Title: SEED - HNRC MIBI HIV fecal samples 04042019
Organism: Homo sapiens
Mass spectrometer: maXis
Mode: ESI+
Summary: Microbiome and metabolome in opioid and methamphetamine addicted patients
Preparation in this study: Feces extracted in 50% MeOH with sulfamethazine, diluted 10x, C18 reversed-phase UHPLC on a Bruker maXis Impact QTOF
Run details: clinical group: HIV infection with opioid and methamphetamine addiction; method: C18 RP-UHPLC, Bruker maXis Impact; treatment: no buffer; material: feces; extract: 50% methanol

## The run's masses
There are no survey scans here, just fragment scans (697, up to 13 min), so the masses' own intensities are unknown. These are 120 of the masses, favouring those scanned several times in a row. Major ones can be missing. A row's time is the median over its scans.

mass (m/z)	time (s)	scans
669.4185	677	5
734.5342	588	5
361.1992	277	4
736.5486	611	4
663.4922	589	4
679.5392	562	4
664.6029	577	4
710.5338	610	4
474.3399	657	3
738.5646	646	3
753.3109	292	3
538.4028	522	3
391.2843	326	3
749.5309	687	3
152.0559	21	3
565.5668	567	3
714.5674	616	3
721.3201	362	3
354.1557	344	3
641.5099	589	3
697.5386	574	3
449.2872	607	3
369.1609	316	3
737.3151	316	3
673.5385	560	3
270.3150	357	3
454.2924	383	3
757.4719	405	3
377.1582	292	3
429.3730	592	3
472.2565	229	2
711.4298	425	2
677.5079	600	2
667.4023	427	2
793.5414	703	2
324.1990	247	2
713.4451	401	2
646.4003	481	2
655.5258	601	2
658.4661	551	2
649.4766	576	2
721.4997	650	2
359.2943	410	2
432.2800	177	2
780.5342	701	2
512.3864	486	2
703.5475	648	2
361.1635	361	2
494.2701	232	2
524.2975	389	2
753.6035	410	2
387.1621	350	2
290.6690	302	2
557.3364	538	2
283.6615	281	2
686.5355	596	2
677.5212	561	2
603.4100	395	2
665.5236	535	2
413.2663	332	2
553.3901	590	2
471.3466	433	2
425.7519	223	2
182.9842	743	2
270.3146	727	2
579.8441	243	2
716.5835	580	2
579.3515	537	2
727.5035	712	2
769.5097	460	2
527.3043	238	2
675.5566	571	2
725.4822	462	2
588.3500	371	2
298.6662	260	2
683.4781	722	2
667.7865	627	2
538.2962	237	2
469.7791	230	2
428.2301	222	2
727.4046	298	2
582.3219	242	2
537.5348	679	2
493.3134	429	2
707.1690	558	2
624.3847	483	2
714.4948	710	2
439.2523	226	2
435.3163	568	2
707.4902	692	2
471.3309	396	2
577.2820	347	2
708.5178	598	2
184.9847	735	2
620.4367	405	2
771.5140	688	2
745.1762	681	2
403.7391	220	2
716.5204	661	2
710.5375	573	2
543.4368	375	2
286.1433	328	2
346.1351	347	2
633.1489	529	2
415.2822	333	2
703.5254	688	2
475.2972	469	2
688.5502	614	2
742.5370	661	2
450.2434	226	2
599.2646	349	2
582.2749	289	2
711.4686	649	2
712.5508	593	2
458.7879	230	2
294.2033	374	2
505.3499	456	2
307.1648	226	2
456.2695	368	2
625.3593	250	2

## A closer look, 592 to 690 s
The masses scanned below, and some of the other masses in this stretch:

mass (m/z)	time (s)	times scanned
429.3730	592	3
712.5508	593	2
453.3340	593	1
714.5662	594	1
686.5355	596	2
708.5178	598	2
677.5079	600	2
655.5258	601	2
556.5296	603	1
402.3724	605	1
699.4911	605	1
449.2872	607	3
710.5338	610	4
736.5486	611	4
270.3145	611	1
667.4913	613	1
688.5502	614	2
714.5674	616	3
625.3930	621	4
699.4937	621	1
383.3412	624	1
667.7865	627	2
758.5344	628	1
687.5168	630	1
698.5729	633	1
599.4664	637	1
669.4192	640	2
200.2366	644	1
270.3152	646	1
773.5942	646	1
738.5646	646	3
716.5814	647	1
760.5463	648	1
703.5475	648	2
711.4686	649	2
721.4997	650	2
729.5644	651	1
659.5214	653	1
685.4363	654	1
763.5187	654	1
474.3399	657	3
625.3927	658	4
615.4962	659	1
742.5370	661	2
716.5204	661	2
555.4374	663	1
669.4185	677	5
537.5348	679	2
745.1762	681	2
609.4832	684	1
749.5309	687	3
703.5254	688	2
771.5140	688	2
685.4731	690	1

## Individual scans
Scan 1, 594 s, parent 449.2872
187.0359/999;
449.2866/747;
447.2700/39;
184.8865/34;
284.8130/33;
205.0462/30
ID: [M+Na]+ of C24H42O6; best candidate, uncertain: CC(C)(C)CC(C)(C)c1ccc(OCCOCCOCCOCCOCCO)cc1. Confidence 0.57. Class: Benzene and substituted derivatives. Another ion of the same compound would help confirm this.

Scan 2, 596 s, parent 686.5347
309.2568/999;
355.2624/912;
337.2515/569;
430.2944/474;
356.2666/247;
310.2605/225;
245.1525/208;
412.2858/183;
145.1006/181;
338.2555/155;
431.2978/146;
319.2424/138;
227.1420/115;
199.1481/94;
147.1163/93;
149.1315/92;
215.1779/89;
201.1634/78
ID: C42H72NO6+; most likely C42H71NO6 as [M+H]+. No structure assigned. Confidence 0.98. Class: Steroids and steroid derivatives.
Assigned peaks:
145.1006: C11H13+
147.1163: C11H15+
149.1315: C11H17+
199.1481: C15H19+
201.1634: C15H21+
215.1779: C16H23+
227.1420: C16H19O+
245.1525: C16H21O2+
309.2568: C23H33+
337.2515: C24H33O+
355.2624: C24H35O2+
430.2944: C26H40NO4+
Candidates for C42H71NO6 [M+H]+, with the chance of each:
CCCCCCCCCCCCCCCC(=O)OC1CCC2(C)C(CCC3C2CC(=O)C2(C)C(C(C)CCC(=O)NCC(=O)O)CCC32)C1 (in silico): 18%
something else: 82%

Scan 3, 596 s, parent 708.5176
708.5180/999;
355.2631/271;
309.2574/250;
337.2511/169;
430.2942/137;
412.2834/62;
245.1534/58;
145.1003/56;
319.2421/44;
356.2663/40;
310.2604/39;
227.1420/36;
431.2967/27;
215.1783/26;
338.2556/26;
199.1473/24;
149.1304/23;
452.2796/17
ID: Appears at about the same time as scan 2, and together they fit one molecule, C42H71NO6, as [M+H]+ there and [M+Na]+ here. That would make the ion C42H71NNaO6+.
Assigned peaks:
145.1003: C11H13+
199.1473: C15H19+
215.1783: C16H23+
227.1420: C16H19O+
245.1534: C16H21O2+
309.2574: C23H33+
319.2421: C24H31+
337.2511: C24H33O+
355.2631: C24H35O2+
412.2834: C26H38NO3+
430.2942: C26H40NO4+
708.5180: precursor

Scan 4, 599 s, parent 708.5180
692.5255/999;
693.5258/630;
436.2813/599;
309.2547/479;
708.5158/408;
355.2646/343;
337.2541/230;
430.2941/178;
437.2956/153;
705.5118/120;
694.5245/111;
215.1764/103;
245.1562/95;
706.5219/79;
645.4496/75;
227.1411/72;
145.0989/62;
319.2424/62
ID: Elutes with scan 2, and the two masses fit one molecule, C42H71NO6, as [M+H]+ there and [M+Na]+ here. So this ion is probably C42H71NNaO6+.

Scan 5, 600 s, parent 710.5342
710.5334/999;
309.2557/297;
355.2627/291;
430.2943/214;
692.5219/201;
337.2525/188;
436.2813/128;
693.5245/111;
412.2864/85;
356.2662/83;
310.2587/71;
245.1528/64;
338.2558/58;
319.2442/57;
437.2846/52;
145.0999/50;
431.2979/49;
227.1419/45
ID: Ion formula probably C44H72NO6+. This scan alone may not settle the call. Confidence 0.73.
Assigned peaks:
145.0999: C11H13+
227.1419: C16H19O+
245.1528: C16H21O2+
309.2557: C23H33+
337.2525: C24H33O+
355.2627: C24H35O2+
430.2943: C26H40NO4+
436.2813: C28H38NO3+
692.5219: C44H70NO5+ (loss of H2O)
710.5334: precursor
Candidates for C44H71NO6 [M+H]+, with the chance of each:
CCC=CCC=CCC=CCCCCCCCC(=O)OC1CCC2(C)C(CCC3C2CC(O)C2(C)C(C(C)CCC(=O)NCC(=O)O)CCC32)C1: 33%
something else: 67%

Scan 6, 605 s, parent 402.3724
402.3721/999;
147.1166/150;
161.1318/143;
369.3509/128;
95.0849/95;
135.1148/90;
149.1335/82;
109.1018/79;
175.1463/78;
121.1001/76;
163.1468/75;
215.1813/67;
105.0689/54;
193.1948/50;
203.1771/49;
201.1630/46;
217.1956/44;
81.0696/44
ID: Composition C27H48NO+; not identified further. Confidence 0.99. Class: Steroids and steroid derivatives.
Assigned peaks:
81.0696: C6H9+
95.0849: C7H11+
105.0689: C8H9+
121.1001: C9H13+
147.1166: C11H15+
161.1318: C12H17+
163.1468: C12H19+
175.1463: C13H19+
193.1948: C14H25+
201.1630: C15H21+
203.1771: C15H23+
402.3721: precursor

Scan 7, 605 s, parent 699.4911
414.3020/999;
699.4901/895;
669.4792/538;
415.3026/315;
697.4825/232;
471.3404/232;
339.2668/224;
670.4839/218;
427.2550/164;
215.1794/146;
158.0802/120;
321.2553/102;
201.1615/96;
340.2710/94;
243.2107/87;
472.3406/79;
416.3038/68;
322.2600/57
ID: Mass differences fit CH2O to 669.4792.

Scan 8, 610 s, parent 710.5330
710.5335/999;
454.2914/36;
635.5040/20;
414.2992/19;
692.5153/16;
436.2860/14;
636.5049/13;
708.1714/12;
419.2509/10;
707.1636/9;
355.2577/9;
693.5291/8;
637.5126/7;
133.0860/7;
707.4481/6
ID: C44H72NO6+; most likely C44H71NO6 as [M+H]+. No structure assigned. This scan alone may not settle the call. Confidence 0.75.
Assigned peaks:
414.2992: C26H40NO3+
454.2914: C28H40NO4+
635.5040: C42H67O4+ (loss of C2H5NO2)
636.5049: C42H68O4+•
637.5126: C42H69O4+ (loss of C2H3NO2)
693.5291: C44H71NO5+•
710.5335: precursor
Candidates for C44H71NO6 [M+H]+, with the chance of each:
CCC=CCC=CCC=CCCCCCCCC(=O)OC1CCC2(C)C(CCC3C2CC(O)C2(C)C(C(C)CCC(=O)NCC(=O)O)CCC32)C1: 38%
something else: 62%

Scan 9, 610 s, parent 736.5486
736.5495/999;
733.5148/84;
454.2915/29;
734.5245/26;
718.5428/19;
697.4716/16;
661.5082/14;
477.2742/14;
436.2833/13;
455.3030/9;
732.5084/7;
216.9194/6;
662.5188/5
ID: C44H75NNaO6+; most likely C44H75NO6 as [M+Na]+. No structure assigned.

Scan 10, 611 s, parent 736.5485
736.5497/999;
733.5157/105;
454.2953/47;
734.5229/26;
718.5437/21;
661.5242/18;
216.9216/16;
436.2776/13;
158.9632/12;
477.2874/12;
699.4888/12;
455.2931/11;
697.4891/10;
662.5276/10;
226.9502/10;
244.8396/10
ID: C44H75NNaO6+; most likely C44H75NO6 as [M+Na]+. No structure assigned.

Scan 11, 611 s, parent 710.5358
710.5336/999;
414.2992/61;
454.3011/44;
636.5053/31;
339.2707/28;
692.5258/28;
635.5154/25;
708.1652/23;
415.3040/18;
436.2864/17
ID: Tentatively CCCCCCCCCCCCCCCC(=O)OC1CCC2(C)C(CCC3C2CC(O)C2(C)C(C(C)CCC(=O)NCC(=O)O)CCC32)C1 or a related isomer (C42H73NO6, [M+Na]+). Confidence 0.51. Class: Steroids and steroid derivatives. Another ion of the same compound would help confirm this.
Assigned peaks:
414.2992: C26H40NO3+
454.3011: C27H43NaO4+•
710.5336: precursor

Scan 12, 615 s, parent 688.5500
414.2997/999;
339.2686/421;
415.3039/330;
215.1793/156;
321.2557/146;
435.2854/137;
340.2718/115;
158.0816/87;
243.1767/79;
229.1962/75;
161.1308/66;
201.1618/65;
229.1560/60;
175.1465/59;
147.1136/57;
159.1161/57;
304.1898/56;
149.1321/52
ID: Comes out with scan 11, and together they fit one molecule, C42H73NO6, as [M+Na]+ there and [M+H]+ here. So this ion is probably C42H74NO6+.
Assigned peaks:
149.1321: C11H17+
159.1161: C12H15+
161.1308: C12H17+
175.1465: C13H19+
201.1618: C15H21+
215.1793: C16H23+
304.1898: C18H26NO3+
321.2557: C24H33+
339.2686: C24H35O+
414.2997: C26H40NO3+
Candidates for C42H73NO6 [M+H]+, with the chance of each:
CCCCCCCCCCCCCCCC(=O)OC1CCC2(C)C(CCC3C2CC(O)C2(C)C(C(C)CCC(=O)NCC(=O)O)CCC32)C1: 45%
something else: 55%

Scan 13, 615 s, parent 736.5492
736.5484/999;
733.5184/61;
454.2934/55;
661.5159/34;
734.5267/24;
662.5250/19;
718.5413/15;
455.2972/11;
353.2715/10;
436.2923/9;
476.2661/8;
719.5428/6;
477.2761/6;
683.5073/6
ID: C44H75NNaO6+; most likely C44H75NO6 as [M+Na]+. No structure assigned. Confidence 0.89. Class: Steroids and steroid derivatives.
Assigned peaks:
353.2715: C24H35NO+•
436.2923: C27H41NaO3+•
454.2934: C28H40NO4+
736.5484: precursor
Candidates for C44H75NO6 [M+Na]+, with the chance of each:
CCCCCCCCC=CCCCCCCCC(=O)OC1CCC2(C)C(CCC3C2CC(O)C2(C)C(C(C)CCC(=O)NCC(=O)O)CCC32)C1 (in silico): 7%
CCCCCCCCC=CCCCCCCCC(=O)OC1CCC2(C)C(C1)CC(O)C1C2CCC2(C)C(C(C)CCC(=O)NCC(=O)O)CCC12 (in silico): 5%
CCCCCCCCC=CCCCCCCCC(=O)OC1CC2CC(O)CCC2(C)C2CCC3(C)C(C(C)CCC(=O)NCC(=O)O)CCC3C12 (in silico): 3%
something else: 85%

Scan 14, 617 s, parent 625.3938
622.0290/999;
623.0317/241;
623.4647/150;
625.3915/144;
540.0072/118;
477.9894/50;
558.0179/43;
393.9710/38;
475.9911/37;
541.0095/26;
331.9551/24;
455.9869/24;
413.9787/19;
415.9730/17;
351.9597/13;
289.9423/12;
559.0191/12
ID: Ion formula probably C32H58NaO10+. Another ion of the same compound would help confirm this. Some main peaks are unassigned, so the spectrum may be mixed.

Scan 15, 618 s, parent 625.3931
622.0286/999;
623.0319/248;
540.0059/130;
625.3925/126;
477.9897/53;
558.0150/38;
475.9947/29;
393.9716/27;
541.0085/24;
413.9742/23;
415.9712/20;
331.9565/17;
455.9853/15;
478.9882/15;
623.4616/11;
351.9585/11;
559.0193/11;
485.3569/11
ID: Ion formula probably C32H58NaO10+. Another ion of the same compound would help confirm this. Some main peaks are unassigned, so the spectrum may be mixed.

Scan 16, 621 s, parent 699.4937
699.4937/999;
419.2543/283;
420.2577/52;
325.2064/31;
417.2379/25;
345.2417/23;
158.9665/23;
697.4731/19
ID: Ranked ion formulas (unconfirmed): C41H67N2O7+ 0.11.

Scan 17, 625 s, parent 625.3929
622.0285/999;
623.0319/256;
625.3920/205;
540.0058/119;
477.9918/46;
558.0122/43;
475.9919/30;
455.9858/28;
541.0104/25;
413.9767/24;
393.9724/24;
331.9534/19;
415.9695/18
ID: Composition C32H58NaO10+; not identified further. Another ion of the same compound would help confirm this. Some main peaks are unassigned, so the spectrum may be mixed.

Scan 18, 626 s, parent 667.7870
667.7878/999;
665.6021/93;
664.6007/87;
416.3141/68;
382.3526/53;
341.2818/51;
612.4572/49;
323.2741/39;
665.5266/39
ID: Reads as inorganic or metal-containing ion. This scan alone may not settle the call. Confidence 0.76.

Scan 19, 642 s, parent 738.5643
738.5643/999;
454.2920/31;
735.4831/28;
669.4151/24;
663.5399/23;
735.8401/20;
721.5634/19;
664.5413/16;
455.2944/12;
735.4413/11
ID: Ion formula probably C44H77NNaO6+. Another ion of the same compound would help confirm this.

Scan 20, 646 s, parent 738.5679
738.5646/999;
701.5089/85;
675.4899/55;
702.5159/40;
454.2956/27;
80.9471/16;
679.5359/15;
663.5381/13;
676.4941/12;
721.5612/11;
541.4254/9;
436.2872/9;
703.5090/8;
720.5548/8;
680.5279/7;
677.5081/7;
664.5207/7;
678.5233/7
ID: Ion formula probably C44H77NNaO6+. Another ion of the same compound would help confirm this.

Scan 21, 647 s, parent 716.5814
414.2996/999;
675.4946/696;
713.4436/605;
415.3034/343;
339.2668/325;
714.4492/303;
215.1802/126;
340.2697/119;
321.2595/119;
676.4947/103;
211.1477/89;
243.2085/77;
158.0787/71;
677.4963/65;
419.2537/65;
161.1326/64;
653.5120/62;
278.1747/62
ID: Tentatively CCCCCCCCCCCCCCCCCC(=O)OC1CCC2(C)C(CCC3C2CC(O)C2(C)C(C(C)CCC(=O)NCC(=O)O)CCC32)C1 or a related isomer (C44H77NO6, [M+H]+).

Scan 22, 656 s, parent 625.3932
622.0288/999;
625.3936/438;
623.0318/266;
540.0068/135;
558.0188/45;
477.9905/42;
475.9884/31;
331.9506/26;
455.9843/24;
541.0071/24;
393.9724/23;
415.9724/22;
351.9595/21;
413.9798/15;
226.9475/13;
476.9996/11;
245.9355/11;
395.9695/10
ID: Ion formula probably C34H57O10+. This spectrum alone may not be enough to confirm it. Some main peaks are unassigned, so the spectrum may be mixed.

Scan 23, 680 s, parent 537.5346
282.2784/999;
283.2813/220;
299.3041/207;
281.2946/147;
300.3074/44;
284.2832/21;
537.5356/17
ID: Tentatively N-[2-(hexadecanoylamino)ethyl]hexadecanamide, CCCCCCCCCCCCCCCC(=O)NCCNC(=O)CCCCCCCCCCCCCCC or a related isomer (C34H68N2O2, [M+H]+). Confidence 0.68. Class: Fatty Acyls.
Assigned peaks:
281.2946: C18H37N2+
282.2784: C18H36NO+
299.3041: C18H39N2O+
537.5356: precursor

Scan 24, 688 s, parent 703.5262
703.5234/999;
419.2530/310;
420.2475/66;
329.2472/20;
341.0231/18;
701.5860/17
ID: Ion formula probably C39H72N2NaO7+. This scan alone may not settle the call.

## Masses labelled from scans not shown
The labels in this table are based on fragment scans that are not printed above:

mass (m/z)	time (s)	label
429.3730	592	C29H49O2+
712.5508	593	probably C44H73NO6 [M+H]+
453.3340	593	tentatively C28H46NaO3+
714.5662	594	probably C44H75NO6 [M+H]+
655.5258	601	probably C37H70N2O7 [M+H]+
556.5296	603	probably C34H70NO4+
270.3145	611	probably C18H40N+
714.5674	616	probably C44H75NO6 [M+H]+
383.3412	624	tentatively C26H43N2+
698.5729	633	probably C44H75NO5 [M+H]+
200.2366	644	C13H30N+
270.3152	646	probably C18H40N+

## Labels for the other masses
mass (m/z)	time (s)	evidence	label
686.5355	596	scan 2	probably C42H71NO6 [M+H]+
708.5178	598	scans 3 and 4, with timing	probably [M+Na]+ of the molecule that gives 686.5355 (C42H71NO6)
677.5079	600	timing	probably [M+Na]+ of the molecule that gives 655.5258 (C37H70N2O7)
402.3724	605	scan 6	C27H48NO+
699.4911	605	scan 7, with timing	probably [M+2Na-H]+ of the molecule that gives 655.5258 (C37H70N2O7)
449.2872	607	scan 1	tentatively CC(C)(C)CC(C)(C)c1ccc(OCCOCCOCCOCCOCCO)cc1, C24H42O6 [M+Na]+, usually a lab contaminant
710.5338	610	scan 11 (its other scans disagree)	tentatively CCCCCCCCCCCCCCCC(=O)OC1CCC2(C)C(CCC3C2CC(O)C2(C)C(C(C)CCC(=O)NCC(=O)O)CCC32)C1 or an isomer, C42H73NO6 [M+Na]+
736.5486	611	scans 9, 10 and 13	probably C44H75NO6 [M+Na]+
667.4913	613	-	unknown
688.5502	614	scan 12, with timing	probably [M+H]+ of the molecule that gives 710.5338 (C42H73NO6)
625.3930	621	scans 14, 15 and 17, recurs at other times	tentatively C32H58NaO10+ (the spectrum may be mixed) (perhaps background, or a peak's tail)
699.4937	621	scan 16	unknown
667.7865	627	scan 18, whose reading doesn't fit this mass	unknown
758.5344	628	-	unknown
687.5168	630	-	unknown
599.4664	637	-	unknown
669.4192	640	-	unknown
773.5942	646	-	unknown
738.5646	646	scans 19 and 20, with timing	probably [M+Na]+ of the molecule that gives 716.5814 (C44H77NO6)
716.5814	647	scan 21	tentatively CCCCCCCCCCCCCCCCCC(=O)OC1CCC2(C)C(CCC3C2CC(O)C2(C)C(C(C)CCC(=O)NCC(=O)O)CCC32)C1 or an isomer, C44H77NO6 [M+H]+
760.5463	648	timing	probably [M+2Na-H]+ of the molecule that gives 716.5814 (C44H77NO6)
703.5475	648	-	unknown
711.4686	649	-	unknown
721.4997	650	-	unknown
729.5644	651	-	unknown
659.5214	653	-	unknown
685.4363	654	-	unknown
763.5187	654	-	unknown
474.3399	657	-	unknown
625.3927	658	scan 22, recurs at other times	tentatively C34H57O10+ (the spectrum may be mixed) (perhaps background, or a peak's tail)
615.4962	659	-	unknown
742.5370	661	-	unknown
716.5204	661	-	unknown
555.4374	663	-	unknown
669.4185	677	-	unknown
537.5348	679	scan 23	tentatively N-[2-(hexadecanoylamino)ethyl]hexadecanamide or an isomer, C34H68N2O2 [M+H]+, usually a lab contaminant
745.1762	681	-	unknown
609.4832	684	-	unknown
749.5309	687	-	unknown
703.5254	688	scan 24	tentatively C39H72N2NaO7+
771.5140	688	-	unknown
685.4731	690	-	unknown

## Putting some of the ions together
- At 596 s, 2 masses probably come from one molecule, C42H71NO6: 686.5355 [M+H]+ and 708.5178 [M+Na]+.
- At 601 s, 3 masses probably come from one molecule, C37H70N2O7: 655.5258 [M+H]+, 677.5079 [M+Na]+ and 699.4911 [M+2Na-H]+.
- At 610 s, 2 masses probably come from one molecule, tentatively CCCCCCCCCCCCCCCC(=O)OC1CCC2(C)C(CCC3C2CC(O)C2(C)C(C(C)CCC(=O)NCC(=O)O)CCC32)C1 or an isomer (C42H73NO6): 710.5338 [M+Na]+ and 688.5502 [M+H]+.
- At 647 s, 3 masses probably come from one molecule, tentatively CCCCCCCCCCCCCCCCCC(=O)OC1CCC2(C)C(CCC3C2CC(O)C2(C)C(C(C)CCC(=O)NCC(=O)O)CCC32)C1 or an isomer (C44H77NO6): 716.5814 [M+H]+, 738.5646 [M+Na]+ and 760.5463 [M+2Na-H]+.